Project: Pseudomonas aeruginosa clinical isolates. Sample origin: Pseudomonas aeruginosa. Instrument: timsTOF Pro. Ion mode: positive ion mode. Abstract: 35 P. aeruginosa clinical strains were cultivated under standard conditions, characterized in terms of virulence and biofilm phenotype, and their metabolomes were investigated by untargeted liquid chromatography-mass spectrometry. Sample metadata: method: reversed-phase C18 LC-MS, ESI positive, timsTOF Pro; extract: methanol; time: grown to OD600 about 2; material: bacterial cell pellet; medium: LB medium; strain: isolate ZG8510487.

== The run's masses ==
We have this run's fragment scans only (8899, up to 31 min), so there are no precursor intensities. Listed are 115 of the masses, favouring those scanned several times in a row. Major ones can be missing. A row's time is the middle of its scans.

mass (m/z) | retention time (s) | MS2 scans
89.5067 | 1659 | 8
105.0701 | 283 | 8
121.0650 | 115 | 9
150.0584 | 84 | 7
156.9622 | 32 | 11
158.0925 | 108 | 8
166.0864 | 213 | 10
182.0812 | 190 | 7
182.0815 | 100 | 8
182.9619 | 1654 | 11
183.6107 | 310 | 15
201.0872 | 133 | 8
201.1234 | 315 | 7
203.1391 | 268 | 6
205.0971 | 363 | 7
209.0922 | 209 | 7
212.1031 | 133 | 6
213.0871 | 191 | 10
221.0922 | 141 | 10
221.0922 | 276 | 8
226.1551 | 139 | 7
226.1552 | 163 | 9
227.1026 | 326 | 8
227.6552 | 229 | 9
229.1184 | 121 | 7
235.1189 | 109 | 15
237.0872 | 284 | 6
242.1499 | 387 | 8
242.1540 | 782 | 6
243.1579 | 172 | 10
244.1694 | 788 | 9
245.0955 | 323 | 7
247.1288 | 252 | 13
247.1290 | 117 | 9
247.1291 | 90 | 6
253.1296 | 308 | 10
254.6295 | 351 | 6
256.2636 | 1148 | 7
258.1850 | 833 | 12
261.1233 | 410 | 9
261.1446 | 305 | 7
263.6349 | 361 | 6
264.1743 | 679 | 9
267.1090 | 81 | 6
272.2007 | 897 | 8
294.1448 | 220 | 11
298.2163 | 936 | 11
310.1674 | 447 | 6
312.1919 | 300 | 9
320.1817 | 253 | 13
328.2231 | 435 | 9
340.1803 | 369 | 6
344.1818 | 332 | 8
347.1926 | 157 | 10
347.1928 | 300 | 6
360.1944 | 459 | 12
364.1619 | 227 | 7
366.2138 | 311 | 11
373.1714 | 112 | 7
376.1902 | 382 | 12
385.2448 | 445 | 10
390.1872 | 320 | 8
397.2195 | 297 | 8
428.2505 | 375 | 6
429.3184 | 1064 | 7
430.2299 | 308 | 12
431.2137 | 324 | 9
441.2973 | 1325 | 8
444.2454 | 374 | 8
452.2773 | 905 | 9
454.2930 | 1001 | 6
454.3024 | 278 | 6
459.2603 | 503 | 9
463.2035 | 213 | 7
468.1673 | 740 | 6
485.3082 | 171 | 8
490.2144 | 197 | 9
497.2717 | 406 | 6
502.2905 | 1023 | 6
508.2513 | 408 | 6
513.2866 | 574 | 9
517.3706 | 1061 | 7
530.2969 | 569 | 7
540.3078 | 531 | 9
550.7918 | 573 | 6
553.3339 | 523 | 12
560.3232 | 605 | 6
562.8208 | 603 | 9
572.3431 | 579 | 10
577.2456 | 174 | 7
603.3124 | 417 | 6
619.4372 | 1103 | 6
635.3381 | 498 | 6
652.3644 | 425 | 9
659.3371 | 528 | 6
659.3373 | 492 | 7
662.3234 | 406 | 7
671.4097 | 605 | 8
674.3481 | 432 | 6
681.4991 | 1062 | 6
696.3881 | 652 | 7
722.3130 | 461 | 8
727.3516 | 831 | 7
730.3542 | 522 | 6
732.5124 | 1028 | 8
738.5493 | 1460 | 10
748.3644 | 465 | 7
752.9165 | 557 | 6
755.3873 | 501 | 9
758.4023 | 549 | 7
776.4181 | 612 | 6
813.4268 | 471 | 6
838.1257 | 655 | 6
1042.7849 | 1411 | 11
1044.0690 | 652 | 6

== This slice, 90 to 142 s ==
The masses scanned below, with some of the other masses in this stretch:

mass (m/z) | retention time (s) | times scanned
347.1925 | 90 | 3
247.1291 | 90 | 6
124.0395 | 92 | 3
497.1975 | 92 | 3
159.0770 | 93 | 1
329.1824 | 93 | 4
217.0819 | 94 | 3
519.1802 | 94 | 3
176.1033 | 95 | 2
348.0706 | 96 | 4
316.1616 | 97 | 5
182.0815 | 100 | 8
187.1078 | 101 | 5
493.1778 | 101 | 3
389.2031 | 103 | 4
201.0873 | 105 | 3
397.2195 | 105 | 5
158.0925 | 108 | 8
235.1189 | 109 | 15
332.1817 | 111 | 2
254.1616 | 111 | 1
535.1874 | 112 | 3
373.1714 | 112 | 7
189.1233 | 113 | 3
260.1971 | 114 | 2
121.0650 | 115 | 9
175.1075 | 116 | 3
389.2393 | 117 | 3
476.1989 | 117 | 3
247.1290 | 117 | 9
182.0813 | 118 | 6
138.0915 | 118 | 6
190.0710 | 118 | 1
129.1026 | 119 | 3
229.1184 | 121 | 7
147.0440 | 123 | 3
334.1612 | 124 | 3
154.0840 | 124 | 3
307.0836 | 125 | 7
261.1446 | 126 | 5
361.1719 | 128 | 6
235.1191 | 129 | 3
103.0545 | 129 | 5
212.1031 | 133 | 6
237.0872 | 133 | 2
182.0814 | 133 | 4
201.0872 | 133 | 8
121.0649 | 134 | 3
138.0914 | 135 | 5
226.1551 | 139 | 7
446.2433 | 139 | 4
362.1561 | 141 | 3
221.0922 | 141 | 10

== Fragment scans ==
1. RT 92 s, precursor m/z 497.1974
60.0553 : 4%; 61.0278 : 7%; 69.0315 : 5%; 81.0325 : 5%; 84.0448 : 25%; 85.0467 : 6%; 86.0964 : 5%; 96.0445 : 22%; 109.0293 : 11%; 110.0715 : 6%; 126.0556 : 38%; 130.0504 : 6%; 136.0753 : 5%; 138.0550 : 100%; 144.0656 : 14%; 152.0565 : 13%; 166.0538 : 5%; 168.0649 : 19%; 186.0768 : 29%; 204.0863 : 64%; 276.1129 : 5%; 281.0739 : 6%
[M+H]+ of C19H32N2O13; probably (NAG)(NAM)-None, CC(=O)NC1C(OC2C(CO)OC(O)C(NC(C)=O)C2OC(C)C(=O)O)OC(CO)C(O)C1O or a near isomer. (p = 0.74).
Annotated peaks: m/z 61.0278 C2H5O2+; m/z 84.0448 C4H6NO+; m/z 86.0964 C5H12N+; m/z 96.0445 C5H6NO+; m/z 109.0293 C6H5O2+; m/z 126.0556 C6H8NO2+; m/z 130.0504 C5H8NO3+; m/z 136.0753 C8H10NO+; m/z 138.0550 C7H8NO2+; m/z 144.0656 C6H10NO3+; m/z 168.0649 C8H10NO3+; m/z 186.0768 C8H12NO4+; m/z 204.0863 C8H14NO5+
Structure candidates for C19H32N2O13 [M+H]+, most likely first: 11% (NAG)(NAM)-None, CC(=O)NC1C(OC2C(CO)OC(O)C(NC(C)=O)C2OC(C)C(=O)O)OC(CO)C(O)C1O; 11% beta-MurNAc-(1->4)-GlcpNAc, CC(=O)NC1C(O)OC(CO)C(OC2OC(CO)C(O)C(OC(C)C(=O)O)C2NC(C)=O)C1O; 78% not listed

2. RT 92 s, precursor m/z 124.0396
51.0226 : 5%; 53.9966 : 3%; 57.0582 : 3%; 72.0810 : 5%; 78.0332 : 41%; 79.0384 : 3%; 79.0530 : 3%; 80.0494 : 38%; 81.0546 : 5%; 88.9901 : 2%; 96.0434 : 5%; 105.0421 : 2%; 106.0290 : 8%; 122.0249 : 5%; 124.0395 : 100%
nicotinic acid, C6H5NO2, [M+H]+, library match (level 2). SMILES O=C(O)c1cccnc1 The isomer Isonicotinic acid (O=C(O)c1ccncc1) fits about as well.
Annotated peaks: m/z 78.0332 C5H4N+ (loss of CH2O2); m/z 80.0494 C5H6N+ (loss of CO2); m/z 106.0290 C6H4NO+ (loss of H2O); m/z 124.0395 C6H6NO2+ precursor

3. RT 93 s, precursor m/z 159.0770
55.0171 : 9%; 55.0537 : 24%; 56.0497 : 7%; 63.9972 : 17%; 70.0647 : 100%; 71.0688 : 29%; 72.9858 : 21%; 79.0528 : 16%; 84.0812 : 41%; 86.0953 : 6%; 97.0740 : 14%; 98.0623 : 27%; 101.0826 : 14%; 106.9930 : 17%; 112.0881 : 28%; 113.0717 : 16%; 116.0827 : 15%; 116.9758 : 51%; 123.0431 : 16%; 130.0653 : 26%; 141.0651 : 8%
The ion is C6H11N2O3+. This scan alone may not settle the call.

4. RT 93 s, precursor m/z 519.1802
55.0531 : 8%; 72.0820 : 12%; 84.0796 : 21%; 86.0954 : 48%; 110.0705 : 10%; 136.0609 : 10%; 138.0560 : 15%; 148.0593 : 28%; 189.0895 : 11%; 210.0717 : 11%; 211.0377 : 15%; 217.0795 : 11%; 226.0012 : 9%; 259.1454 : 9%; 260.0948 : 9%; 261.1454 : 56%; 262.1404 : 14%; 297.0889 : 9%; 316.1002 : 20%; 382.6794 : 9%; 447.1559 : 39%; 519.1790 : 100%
Comes out with scan 1, and together they fit one molecule, C19H32N2O13, as [M+H]+ there and [M+Na]+ here. [M+Na]+ of C19H32N2O13; a weak lead is (NAG)(NAM)-None, CC(=O)NC1C(OC2C(CO)OC(O)C(NC(C)=O)C2OC(C)C(=O)O)OC(CO)C(O)C1O or something close to it. This scan alone may not settle the call. (p = 0.69).
Annotated peaks: m/z 136.0609 C4H10NO4+; m/z 138.0560 C7H8NO2+; m/z 189.0895 C10H14NaO2+; m/z 217.0795 C6H14N2NaO5+; m/z 260.0948 C17H12N2O+•; m/z 316.1002 C11H19NNaO8+; m/z 519.1790 C19H32N2NaO13+ precursor
Structure candidates for C19H32N2O13 [M+Na]+, most likely first: 27% (NAG)(NAM)-None, CC(=O)NC1C(OC2C(CO)OC(O)C(NC(C)=O)C2OC(C)C(=O)O)OC(CO)C(O)C1O; 9% beta-MurNAc-(1->4)-GlcpNAc, CC(=O)NC1C(O)OC(CO)C(OC2OC(CO)C(O)C(OC(C)C(=O)O)C2NC(C)=O)C1O; 64% not listed

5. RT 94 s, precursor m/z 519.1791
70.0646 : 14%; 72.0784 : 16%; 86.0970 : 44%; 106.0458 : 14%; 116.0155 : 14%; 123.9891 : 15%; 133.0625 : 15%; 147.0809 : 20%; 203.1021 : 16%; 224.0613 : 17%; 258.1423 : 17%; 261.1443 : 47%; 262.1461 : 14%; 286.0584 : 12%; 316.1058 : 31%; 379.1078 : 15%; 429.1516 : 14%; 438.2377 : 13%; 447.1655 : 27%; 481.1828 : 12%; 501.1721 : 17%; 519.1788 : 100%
Elutes with scan 1, and the two masses fit one molecule, C19H32N2O13, as [M+H]+ there and [M+Na]+ here. [M+Na]+ of C19H32N2O13; a weak lead is (NAG)(NAM)-None, CC(=O)NC1C(OC2C(CO)OC(O)C(NC(C)=O)C2OC(C)C(=O)O)OC(CO)C(O)C1O or something close to it. (p = 0.58).
Annotated peaks: m/z 70.0646 C4H8N+; m/z 86.0970 C5H12N+; m/z 133.0625 C7H10NaO+; m/z 147.0809 C10H11O+; m/z 203.1021 C8H15N2O4+; m/z 261.1443 C11H21N2O5+; m/z 316.1058 C16H16N2O5+•; m/z 429.1516 C18H25N2O10+; m/z 519.1788 C19H32N2NaO13+ precursor
Structure candidates for C19H32N2O13 [M+Na]+, most likely first: 22% (NAG)(NAM)-None, CC(=O)NC1C(OC2C(CO)OC(O)C(NC(C)=O)C2OC(C)C(=O)O)OC(CO)C(O)C1O; 13% beta-MurNAc-(1->4)-GlcpNAc, CC(=O)NC1C(O)OC(CO)C(OC2OC(CO)C(O)C(OC(C)C(=O)O)C2NC(C)=O)C1O; 5% CC(=O)NC(C=O)C(OC(=O)C(C)OC1C(O)C(CO)OC(O)C1NC(C)=O)C(O)C(O)CO; 4% CC(=O)NC1C(OC(=O)C(C)OC2C(O)C(CO)OC(O)C2NC(C)=O)OC(CO)C(O)C1O; 56% not listed

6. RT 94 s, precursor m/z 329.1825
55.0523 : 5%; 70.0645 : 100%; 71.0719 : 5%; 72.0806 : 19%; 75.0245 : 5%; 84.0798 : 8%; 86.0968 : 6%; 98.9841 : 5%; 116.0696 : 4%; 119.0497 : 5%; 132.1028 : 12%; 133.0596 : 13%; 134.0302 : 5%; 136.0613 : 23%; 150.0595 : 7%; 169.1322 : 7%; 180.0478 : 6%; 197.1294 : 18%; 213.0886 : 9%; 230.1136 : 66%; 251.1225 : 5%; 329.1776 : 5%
[M+H]+ of C14H24N4O5; a weak lead is Val-Pro-Asn, CC(C)C(N)C(=O)N1CCCC1C(=O)NC(CC(N)=O)C(=O)O or something close to it. (p = 0.52).
Annotated peaks: m/z 70.0645 C4H8N+; m/z 72.0806 C4H10N+; m/z 86.0968 C5H12N+; m/z 119.0497 C8H7O+; m/z 132.1028 C6H14NO2+; m/z 136.0613 C4H10NO4+; m/z 197.1294 C10H17N2O2+; m/z 230.1136 C9H16N3O4+ (loss of C5H9NO)
Structure candidates for C14H24N4O5 [M+H]+, most likely first: 35% Val-Pro-Asn, CC(C)C(N)C(=O)N1CCCC1C(=O)NC(CC(N)=O)C(=O)O; 65% not listed

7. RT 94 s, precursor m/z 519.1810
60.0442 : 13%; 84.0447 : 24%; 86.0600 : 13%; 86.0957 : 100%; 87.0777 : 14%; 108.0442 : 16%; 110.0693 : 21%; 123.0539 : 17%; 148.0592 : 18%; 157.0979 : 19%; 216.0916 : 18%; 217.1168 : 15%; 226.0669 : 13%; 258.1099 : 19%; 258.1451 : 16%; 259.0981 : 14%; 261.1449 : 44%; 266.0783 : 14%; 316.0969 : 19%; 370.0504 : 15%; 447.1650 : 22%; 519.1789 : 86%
Elutes with scan 1, and together they fit one molecule, C19H32N2O13, as [M+H]+ there and [M+Na]+ here. [M+Na]+ of C19H32N2O13; a weak lead is (NAG)(NAM)-None, CC(=O)NC1C(OC2C(CO)OC(O)C(NC(C)=O)C2OC(C)C(=O)O)OC(CO)C(O)C1O or something close to it. This scan alone may not settle the call. (p = 0.57).
Annotated peaks: m/z 60.0442 C2H6NO+; m/z 84.0447 C4H6NO+; m/z 86.0600 C4H8NO+; m/z 86.0957 C5H12N+; m/z 108.0442 C6H6NO+; m/z 123.0539 C4H8N2NaO+; m/z 217.1168 C7H18N2NaO4+; m/z 258.1099 C13H17NNaO3+; m/z 261.1449 C11H21N2O5+; m/z 519.1789 C19H32N2NaO13+ precursor
Structure candidates for C19H32N2O13 [M+Na]+, most likely first: 23% (NAG)(NAM)-None, CC(=O)NC1C(OC2C(CO)OC(O)C(NC(C)=O)C2OC(C)C(=O)O)OC(CO)C(O)C1O; 8% beta-MurNAc-(1->4)-GlcpNAc, CC(=O)NC1C(O)OC(CO)C(OC2OC(CO)C(O)C(OC(C)C(=O)O)C2NC(C)=O)C1O; 69% not listed

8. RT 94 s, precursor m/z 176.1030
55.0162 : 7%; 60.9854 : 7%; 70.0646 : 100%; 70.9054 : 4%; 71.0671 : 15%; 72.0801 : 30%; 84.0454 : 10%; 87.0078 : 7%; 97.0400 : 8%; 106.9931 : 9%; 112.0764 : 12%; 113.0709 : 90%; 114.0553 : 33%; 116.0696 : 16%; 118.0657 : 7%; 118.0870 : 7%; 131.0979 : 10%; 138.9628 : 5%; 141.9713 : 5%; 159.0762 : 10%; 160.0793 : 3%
Level 3: C6H13N3O3 | [M+H]+ | Citrulline or isomer | NC(=O)NCCCC(N)C(=O)O. Class: Carboxylic acids and derivatives.
Annotated peaks: m/z 70.0646 C4H8N+; m/z 113.0709 C5H9N2O+ (loss of CH5NO2); m/z 114.0553 C5H8NO2+ (loss of CH6N2O); m/z 159.0762 C6H11N2O3+ (loss of NH3)

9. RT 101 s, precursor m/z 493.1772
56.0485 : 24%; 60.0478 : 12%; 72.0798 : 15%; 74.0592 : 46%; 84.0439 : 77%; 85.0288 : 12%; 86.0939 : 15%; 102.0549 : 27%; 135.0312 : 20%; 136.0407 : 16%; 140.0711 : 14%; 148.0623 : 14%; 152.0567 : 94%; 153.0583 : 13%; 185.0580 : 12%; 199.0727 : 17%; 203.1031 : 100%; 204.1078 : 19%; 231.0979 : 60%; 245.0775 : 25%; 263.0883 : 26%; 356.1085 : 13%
Likely formula C18H28N4O12 ([M+H]+, ion C18H29N4O12+). (p = 0.95).
Annotated peaks: m/z 74.0592 C3H8NO+; m/z 84.0439 C4H6NO+; m/z 85.0288 C4H5O2+; m/z 102.0549 C4H8NO2+; m/z 140.0711 C7H10NO2+; m/z 148.0623 C8H8N2O+•; m/z 185.0580 C10H7N3O+•; m/z 203.1031 C8H15N2O4+; m/z 231.0979 C9H15N2O5+; m/z 245.0775 C9H13N2O6+; m/z 263.0883 C9H15N2O7+; m/z 356.1085 C14H18N3O8+
Structure candidates for C18H28N4O12 [M+H]+, most likely first: 14% CC(O)C(N)C(=O)NC(CCC(=O)O)C(=O)NC(CC(=O)O)C(=O)NC(CCC(=O)O)C(=O)O (in silico); 86% not listed

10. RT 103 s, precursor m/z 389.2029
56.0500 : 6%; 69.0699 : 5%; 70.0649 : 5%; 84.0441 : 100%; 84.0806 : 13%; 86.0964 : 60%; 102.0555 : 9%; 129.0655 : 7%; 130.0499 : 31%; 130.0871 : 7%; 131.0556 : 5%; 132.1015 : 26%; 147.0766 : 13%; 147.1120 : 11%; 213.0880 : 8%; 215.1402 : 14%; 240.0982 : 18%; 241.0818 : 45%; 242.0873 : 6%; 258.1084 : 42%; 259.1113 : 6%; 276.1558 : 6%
Likely formula C16H28N4O7 ([M+H]+, ion C16H29N4O7+). (p = 0.97).
Annotated peaks: m/z 56.0500 C3H6N+; m/z 69.0699 C5H9+; m/z 70.0649 C4H8N+; m/z 84.0441 C4H6NO+; m/z 84.0806 C5H10N+; m/z 86.0964 C5H12N+; m/z 102.0555 C4H8NO2+; m/z 129.0655 C5H9N2O2+; m/z 130.0499 C5H8NO3+; m/z 130.0871 C6H12NO2+; m/z 132.1015 C6H14NO2+; m/z 147.0766 C5H11N2O3+; m/z 147.1120 C6H15N2O2+; m/z 213.0880 C9H13N2O4+; m/z 215.1402 C10H19N2O3+; m/z 240.0982 C10H14N3O4+; m/z 241.0818 C10H13N2O5+; m/z 258.1084 C10H16N3O5+; m/z 276.1558 C11H22N3O5+
Structure candidates for C16H28N4O7 [M+H]+, most likely first: 13% Glu-Gln-Leu, CC(C)CC(NC(=O)C(CCC(N)=O)NC(=O)C(N)CCC(=O)O)C(=O)O; 87% not listed

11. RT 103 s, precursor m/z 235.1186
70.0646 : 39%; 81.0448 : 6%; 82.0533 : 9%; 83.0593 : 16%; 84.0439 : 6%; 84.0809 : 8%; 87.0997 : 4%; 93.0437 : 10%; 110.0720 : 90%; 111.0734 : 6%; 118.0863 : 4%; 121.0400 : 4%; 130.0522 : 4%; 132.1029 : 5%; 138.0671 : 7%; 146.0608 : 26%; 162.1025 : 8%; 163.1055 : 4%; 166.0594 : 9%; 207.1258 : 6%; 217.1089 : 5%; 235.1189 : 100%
The ion is C11H15N4O2+. (p = 1.00). Class: Carboxylic acids and derivatives.
Annotated peaks: m/z 70.0646 C4H8N+; m/z 81.0448 C4H5N2+; m/z 84.0439 C4H6NO+; m/z 84.0809 C5H10N+; m/z 110.0720 C5H8N3+; m/z 118.0863 C5H12NO2+; m/z 121.0400 C6H5N2O+; m/z 138.0671 C6H8N3O+ (loss of C5H7NO); m/z 146.0608 C9H8NO+ (loss of C2H7N3O); m/z 162.1025 C9H12N3+ (loss of C2H3NO2); m/z 217.1089 C11H13N4O+ (loss of H2O); m/z 235.1189 C11H15N4O2+ precursor

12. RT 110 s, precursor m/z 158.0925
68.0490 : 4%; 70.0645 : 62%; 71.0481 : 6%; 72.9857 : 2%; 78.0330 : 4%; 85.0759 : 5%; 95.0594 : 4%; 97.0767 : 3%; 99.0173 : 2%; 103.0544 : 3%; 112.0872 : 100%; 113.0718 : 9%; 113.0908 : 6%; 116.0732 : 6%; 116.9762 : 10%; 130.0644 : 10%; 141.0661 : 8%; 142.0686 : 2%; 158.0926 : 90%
Likely formula C6H11N3O2 ([M+H]+, ion C6H12N3O2+). (p = 0.96). Class: Carboxylic acids and derivatives.
Annotated peaks: m/z 70.0645 C4H8N+ (loss of C2H4N2O2); m/z 78.0330 C5H4N+; m/z 85.0759 C4H9N2+ (loss of C2H3NO2); m/z 112.0872 C5H10N3+ (loss of CH2O2); m/z 113.0718 C5H9N2O+ (loss of CH3NO); m/z 141.0661 C6H9N2O2+ (loss of NH3); m/z 158.0926 C6H12N3O2+ precursor
Structure candidates for C6H11N3O2 [M+H]+, most likely first: 30% 2-amino-5-(cyanoamino)pentanoic acid, N#CNCCCC(N)C(=O)O; 23% NC1=NCCCC(C(=O)O)N1; 4% 2-amino-2-(propyliminomethylimino)acetic acid, CCCN=CN=C(N)C(=O)O; 43% not listed

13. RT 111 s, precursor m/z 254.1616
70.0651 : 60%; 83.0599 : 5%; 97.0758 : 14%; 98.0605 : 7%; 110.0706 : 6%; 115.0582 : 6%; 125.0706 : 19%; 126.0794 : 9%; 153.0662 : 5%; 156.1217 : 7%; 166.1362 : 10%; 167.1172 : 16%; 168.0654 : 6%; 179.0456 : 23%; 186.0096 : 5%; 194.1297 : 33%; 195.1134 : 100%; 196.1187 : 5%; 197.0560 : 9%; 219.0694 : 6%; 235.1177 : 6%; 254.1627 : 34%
Likely formula C11H19N5O2 ([M+H]+, ion C11H20N5O2+). (p = 0.91). Class: Carboxylic acids and derivatives.
Annotated peaks: m/z 70.0651 C4H8N+; m/z 83.0599 C4H7N2+; m/z 97.0758 C5H9N2+; m/z 98.0605 C5H8NO+; m/z 110.0706 C5H8N3+; m/z 125.0706 C6H9N2O+; m/z 153.0662 C7H9N2O2+; m/z 167.1172 C9H15N2O+ (loss of C2H5N3O); m/z 194.1297 C10H16N3O+ (loss of CH4N2O); m/z 195.1134 C10H15N2O2+ (loss of CH5N3); m/z 254.1627 C11H20N5O2+ precursor
Structure candidates for C11H19N5O2 [M+H]+, most likely first: 36% Verpacamide A, NC(N)=NCCCC1NC(=O)C2CCCN2C1=O; 64% not listed

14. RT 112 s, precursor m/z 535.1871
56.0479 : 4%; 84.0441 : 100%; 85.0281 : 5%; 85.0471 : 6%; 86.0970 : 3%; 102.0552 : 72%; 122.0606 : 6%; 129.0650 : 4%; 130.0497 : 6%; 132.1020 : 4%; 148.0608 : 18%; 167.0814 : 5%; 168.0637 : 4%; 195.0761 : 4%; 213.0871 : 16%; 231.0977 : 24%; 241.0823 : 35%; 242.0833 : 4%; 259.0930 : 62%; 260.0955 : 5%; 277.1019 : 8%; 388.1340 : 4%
Likely formula C20H30N4O13 ([M+H]+, ion C20H31N4O13+). (p = 1.00).
Annotated peaks: m/z 84.0441 C4H6NO+; m/z 85.0281 C4H5O2+; m/z 102.0552 C4H8NO2+; m/z 122.0606 C7H8NO+; m/z 129.0650 C5H9N2O2+; m/z 130.0497 C5H8NO3+; m/z 148.0608 C5H10NO4+; m/z 167.0814 C8H11N2O2+; m/z 195.0761 C9H11N2O3+; m/z 213.0871 C9H13N2O4+; m/z 231.0977 C9H15N2O5+; m/z 241.0823 C10H13N2O5+; m/z 259.0930 C10H15N2O6+
Structure candidates for C20H30N4O13 [M+H]+, most likely first: 12% NC(CCC(=O)O)C(=O)NC(CCC(=O)O)C(=O)NC(CCC(=O)O)C(=O)NC(CCC(=O)O)C(=O)O (in silico); 6% NC(CCC(=O)NC(CCC(=O)O)C(=O)NC(CCC(=O)NC(CCC(=O)O)C(=O)O)C(=O)O)C(=O)O; 3% NC(CCC(=O)O)C(=O)NC(CCC(=O)NC(CCC(=O)NC(CCC(=O)O)C(=O)O)C(=O)O)C(=O)O; 79% not listed

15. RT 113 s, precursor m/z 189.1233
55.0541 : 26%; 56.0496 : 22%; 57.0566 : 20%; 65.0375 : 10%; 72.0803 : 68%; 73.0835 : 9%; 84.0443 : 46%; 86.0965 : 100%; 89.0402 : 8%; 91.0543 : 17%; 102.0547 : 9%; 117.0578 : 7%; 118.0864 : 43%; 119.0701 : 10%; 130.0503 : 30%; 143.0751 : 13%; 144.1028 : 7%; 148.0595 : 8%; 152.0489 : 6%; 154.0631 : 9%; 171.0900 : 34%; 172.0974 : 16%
Likely formula C8H16N2O3 ([M+H]+, ion C8H17N2O3+). (p = 0.94).
Annotated peaks: m/z 55.0541 C4H7+; m/z 56.0496 C3H6N+; m/z 72.0803 C4H10N+; m/z 84.0443 C4H6NO+; m/z 86.0965 C5H12N+; m/z 91.0543 C7H7+; m/z 102.0547 C4H8NO2+ (loss of C4H9NO); m/z 118.0864 C5H12NO2+ (loss of C3H5NO); m/z 119.0701 C5H11O3+ (loss of C3H6N2); m/z 130.0503 C5H8NO3+ (loss of C3H9N); m/z 144.1028 C7H14NO2+ (loss of CH3NO); m/z 172.0974 C8H14NO3+ (loss of NH3)

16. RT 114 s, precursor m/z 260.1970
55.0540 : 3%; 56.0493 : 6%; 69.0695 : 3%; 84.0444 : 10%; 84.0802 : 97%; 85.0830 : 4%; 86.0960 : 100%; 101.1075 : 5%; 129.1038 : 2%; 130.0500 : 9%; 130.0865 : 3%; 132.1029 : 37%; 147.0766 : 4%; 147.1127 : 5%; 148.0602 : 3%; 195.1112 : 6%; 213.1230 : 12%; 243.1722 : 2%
Likely formula C12H25N3O3 ([M+H]+, ion C12H26N3O3+). (p = 0.94). Class: Carboxylic acids and derivatives.
Annotated peaks: m/z 56.0493 C3H6N+; m/z 84.0444 C4H6NO+; m/z 84.0802 C5H10N+; m/z 86.0960 C5H12N+; m/z 101.1075 C5H13N2+; m/z 130.0500 C5H8NO3+; m/z 132.1029 C6H14NO2+; m/z 147.1127 C6H15N2O2+

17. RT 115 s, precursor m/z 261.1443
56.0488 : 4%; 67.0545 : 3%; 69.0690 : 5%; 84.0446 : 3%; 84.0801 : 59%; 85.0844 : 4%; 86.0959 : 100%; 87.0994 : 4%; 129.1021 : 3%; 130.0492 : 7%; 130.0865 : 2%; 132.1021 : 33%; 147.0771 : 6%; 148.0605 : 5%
Likely formula C11H20N2O5 ([M+H]+, ion C11H21N2O5+). (p = 0.94).
Annotated peaks: m/z 69.0690 C5H9+; m/z 84.0801 C5H10N+; m/z 86.0959 C5H12N+; m/z 130.0492 C5H8NO3+; m/z 132.1021 C6H14NO2+; m/z 147.0771 C5H11N2O3+; m/z 148.0605 C5H10NO4+
Structure candidates for C11H20N2O5 [M+H]+, most likely first: 22% gamma-Glutamylleucine, CC(C)CC(NC(=O)CCC(N)C(=O)O)C(=O)O; 9% gamma-Glu-Ile, CCC(C)C(NC(=O)CCC(N)C(=O)O)C(=O)O; 5% 2-[[(4S)-4-amino-4-carboxybutanoyl]amino]hexanoic acid, CCCCC(NC(=O)CCC(N)C(=O)O)C(=O)O; 4% Glu-Leu, CC(C)CC(NC(=O)C(N)CCC(=O)O)C(=O)O; 60% not listed

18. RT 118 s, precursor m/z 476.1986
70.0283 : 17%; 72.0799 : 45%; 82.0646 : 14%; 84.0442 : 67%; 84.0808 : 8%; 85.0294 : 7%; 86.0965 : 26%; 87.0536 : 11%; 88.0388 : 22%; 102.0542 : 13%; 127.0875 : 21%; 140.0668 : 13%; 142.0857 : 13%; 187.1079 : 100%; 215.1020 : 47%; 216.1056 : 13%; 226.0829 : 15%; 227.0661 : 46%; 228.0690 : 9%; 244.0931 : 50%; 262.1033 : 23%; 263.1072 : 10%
Likely formula C18H29N5O10 ([M+H]+, ion C18H30N5O10+). (p = 0.93). Class: Polypeptides.
Annotated peaks: m/z 70.0283 C3H4NO+; m/z 72.0799 C4H10N+; m/z 82.0646 C5H8N+; m/z 84.0442 C4H6NO+; m/z 84.0808 C5H10N+; m/z 85.0294 C4H5O2+; m/z 86.0965 C5H12N+; m/z 88.0388 C3H6NO2+; m/z 102.0542 C4H8NO2+; m/z 127.0875 C6H11N2O+; m/z 142.0857 C7H12NO2+; m/z 187.1079 C8H15N2O3+; m/z 215.1020 C9H15N2O4+; m/z 226.0829 C9H12N3O4+; m/z 227.0661 C9H11N2O5+; m/z 244.0931 C9H14N3O5+; m/z 262.1033 C9H16N3O6+
Structure candidates for C18H29N5O10 [M+H]+, most likely first: 20% CC(C)C(NC(=O)C(N)CC(=O)O)C(=O)NC(CCC(=O)O)C(=O)NC(CC(N)=O)C(=O)O (in silico); 80% not listed

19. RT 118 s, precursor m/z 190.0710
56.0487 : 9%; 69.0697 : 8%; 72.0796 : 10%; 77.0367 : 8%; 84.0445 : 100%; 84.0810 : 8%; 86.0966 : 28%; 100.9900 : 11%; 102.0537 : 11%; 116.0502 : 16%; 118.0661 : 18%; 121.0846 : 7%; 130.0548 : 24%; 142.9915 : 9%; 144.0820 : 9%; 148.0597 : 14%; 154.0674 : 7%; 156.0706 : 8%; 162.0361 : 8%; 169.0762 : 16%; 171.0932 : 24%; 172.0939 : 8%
Likely formula C7H11NO5 ([M+H]+, ion C7H12NO5+). (p = 0.95). Class: Carboxylic acids and derivatives.
Annotated peaks: m/z 56.0487 C3H6N+; m/z 69.0697 C5H9+; m/z 84.0445 C4H6NO+; m/z 84.0810 C5H10N+; m/z 148.0597 C5H10NO4+ (loss of C2H2O)
Structure candidates for C7H11NO5 [M+H]+, most likely first: 26% N-acetyl-dl-glutamic acid, CC(=O)NC(CCC(=O)O)C(=O)O; 3% NC(C=CC(O)CC(=O)O)C(=O)O (in silico); 71% not listed

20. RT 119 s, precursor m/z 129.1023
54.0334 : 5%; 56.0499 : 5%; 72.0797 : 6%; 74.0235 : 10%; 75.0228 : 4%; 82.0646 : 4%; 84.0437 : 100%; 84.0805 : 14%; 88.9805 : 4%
The ion is C6H13N2O+. Possibly formed in the source. (p = 1.00).
Annotated peaks: m/z 54.0334 C3H4N+ (loss of C3H9NO); m/z 56.0499 C3H6N+ (loss of C3H7NO); m/z 84.0437 C4H6NO+ (loss of C2H7N); m/z 84.0805 C5H10N+ (loss of CH3NO)

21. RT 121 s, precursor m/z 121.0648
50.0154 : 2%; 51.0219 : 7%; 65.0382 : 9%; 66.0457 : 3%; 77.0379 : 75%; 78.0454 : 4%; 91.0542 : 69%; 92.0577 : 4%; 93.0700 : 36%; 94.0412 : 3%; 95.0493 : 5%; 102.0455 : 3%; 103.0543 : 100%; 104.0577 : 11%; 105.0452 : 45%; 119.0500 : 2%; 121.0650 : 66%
The ion is C8H9O+. (p = 1.00).
Annotated peaks: m/z 65.0382 C5H5+ (loss of C3H4O); m/z 77.0379 C6H5+ (loss of C2H4O); m/z 91.0542 C7H7+ (loss of CH2O); m/z 93.0700 C7H9+ (loss of CO); m/z 95.0493 C6H7O+ (loss of C2H2); m/z 103.0543 C8H7+ (loss of H2O)

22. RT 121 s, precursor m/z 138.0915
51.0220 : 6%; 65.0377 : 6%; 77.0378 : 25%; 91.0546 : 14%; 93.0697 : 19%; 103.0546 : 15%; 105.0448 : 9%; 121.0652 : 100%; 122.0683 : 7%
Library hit: Tyramine; C8H11NO; [M+H]+; NCCc1ccc(O)cc1. The spectrum does not separate it from m-Tyramine (NCCc1cccc(O)c1).
Annotated peaks: m/z 65.0377 C5H5+ (loss of C3H7NO); m/z 77.0378 C6H5+ (loss of C2H7NO); m/z 91.0546 C7H7+ (loss of CH5NO); m/z 93.0697 C7H9+ (loss of CH3NO); m/z 103.0546 C8H7+ (loss of H2O + NH3); m/z 121.0652 C8H9O+ (loss of NH3)

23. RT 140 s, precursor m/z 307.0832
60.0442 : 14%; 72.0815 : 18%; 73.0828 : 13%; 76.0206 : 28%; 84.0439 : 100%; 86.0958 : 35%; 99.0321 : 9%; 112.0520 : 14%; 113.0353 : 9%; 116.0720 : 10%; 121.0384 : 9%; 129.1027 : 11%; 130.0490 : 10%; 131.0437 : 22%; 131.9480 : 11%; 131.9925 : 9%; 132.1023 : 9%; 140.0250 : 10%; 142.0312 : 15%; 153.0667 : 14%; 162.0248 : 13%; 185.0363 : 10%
Small ions: 86.0958 C5H12N+, 84.0439 C4H6NO+, 72.0815 C4H10N+, 60.0442 C2H6NO+. Commonly read as 86.0958 (leucine or isoleucine immonium), 84.0439 (glutamate or glutamine fragment), though other structures fit.

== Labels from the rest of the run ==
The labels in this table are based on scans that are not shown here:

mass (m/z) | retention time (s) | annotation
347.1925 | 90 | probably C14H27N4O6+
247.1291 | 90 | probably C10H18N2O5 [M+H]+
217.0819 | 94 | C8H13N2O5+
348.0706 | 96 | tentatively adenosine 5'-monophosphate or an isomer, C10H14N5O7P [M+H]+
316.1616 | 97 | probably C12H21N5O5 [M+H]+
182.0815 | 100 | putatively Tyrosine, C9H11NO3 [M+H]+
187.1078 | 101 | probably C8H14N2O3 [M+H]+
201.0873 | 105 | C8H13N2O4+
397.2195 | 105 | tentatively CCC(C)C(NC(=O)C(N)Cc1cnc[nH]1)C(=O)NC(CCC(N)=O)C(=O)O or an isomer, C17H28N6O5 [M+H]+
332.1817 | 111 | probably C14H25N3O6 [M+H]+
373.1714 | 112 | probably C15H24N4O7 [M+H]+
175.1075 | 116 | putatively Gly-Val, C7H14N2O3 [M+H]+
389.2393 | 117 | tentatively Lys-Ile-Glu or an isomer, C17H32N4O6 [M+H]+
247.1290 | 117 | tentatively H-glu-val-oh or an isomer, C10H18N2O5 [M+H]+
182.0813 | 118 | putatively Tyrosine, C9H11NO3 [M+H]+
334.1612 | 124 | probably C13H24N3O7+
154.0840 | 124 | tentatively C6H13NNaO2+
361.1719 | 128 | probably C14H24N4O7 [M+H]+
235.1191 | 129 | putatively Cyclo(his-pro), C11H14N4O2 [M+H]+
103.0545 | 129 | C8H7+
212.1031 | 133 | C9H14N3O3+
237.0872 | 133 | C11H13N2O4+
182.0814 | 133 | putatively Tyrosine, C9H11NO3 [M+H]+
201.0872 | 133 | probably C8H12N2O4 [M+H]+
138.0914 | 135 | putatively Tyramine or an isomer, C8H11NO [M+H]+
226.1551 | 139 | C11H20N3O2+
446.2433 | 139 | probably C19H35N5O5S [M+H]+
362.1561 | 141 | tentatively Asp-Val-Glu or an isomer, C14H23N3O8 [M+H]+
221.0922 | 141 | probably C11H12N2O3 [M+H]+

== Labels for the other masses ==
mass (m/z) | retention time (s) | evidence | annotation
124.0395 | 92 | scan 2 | putatively nicotinic acid or an isomer, C6H5NO2 [M+H]+
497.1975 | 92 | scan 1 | likely (NAG)(NAM)-None or an isomer, C19H32N2O13 [M+H]+
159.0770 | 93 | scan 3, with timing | probably [M+H-NH3]+ of the molecule that gives 176.1033 (tentatively Citrulline or an isomer)
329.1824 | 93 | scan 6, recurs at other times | tentatively Val-Pro-Asn or an isomer, C14H24N4O5 [M+H]+ (perhaps background, or a peak's tail)
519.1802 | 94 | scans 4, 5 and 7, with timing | probably [M+Na]+ of the molecule that gives 497.1975 (likely (NAG)(NAM)-None or an isomer)
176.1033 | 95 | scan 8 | tentatively Citrulline or an isomer, C6H13N3O3 [M+H]+
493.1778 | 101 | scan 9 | probably C18H28N4O12 [M+H]+
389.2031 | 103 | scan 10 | probably C16H28N4O7 [M+H]+
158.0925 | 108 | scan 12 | probably C6H11N3O2 [M+H]+
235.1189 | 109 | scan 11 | C11H15N4O2+
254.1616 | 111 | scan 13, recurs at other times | probably C11H19N5O2 [M+H]+ (perhaps background, or a peak's tail)
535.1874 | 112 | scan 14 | probably C20H30N4O13 [M+H]+
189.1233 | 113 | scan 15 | probably C8H16N2O3 [M+H]+
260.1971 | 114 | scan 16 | probably C12H25N3O3 [M+H]+
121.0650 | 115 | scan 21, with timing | probably [M+H-NH3]+ of the molecule that gives 138.0915 (putatively Tyramine or an isomer)
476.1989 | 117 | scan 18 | probably C18H29N5O10 [M+H]+
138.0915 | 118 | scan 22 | putatively Tyramine or an isomer, C8H11NO [M+H]+
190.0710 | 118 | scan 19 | probably C7H11NO5 [M+H]+
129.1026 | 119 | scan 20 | C6H13N2O+
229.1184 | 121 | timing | probably [M+H-H2O]+ of the molecule that gives 247.1290 (tentatively H-glu-val-oh or an isomer)
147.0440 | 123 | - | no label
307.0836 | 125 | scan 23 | no label
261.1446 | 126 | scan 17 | probably C11H20N2O5 [M+H]+
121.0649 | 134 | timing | probably [M+H-NH3]+ of the molecule that gives 138.0914 (putatively Tyramine or an isomer)

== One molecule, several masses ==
- At 92 s, 2 masses probably come from one molecule, likely (NAG)(NAM)-None or an isomer (C19H32N2O13): 497.1975 [M+H]+ and 519.1802 [M+Na]+.
- At 95 s, 2 masses probably come from one molecule, tentatively Citrulline or an isomer (C6H13N3O3): 176.1033 [M+H]+ and 159.0770 [M+H-NH3]+.
- At 117 s, 2 masses probably come from one molecule, tentatively H-glu-val-oh or an isomer (C10H18N2O5): 247.1290 [M+H]+ and 229.1184 [M+H-H2O]+.
- At 118 s, 2 masses probably come from one molecule, putatively Tyramine or an isomer (C8H11NO): 138.0915 [M+H]+ and 121.0650 [M+H-NH3]+.
- At 135 s, 2 masses probably come from one molecule, putatively Tyramine or an isomer (C8H11NO): 138.0914 [M+H]+ and 121.0649 [M+H-NH3]+.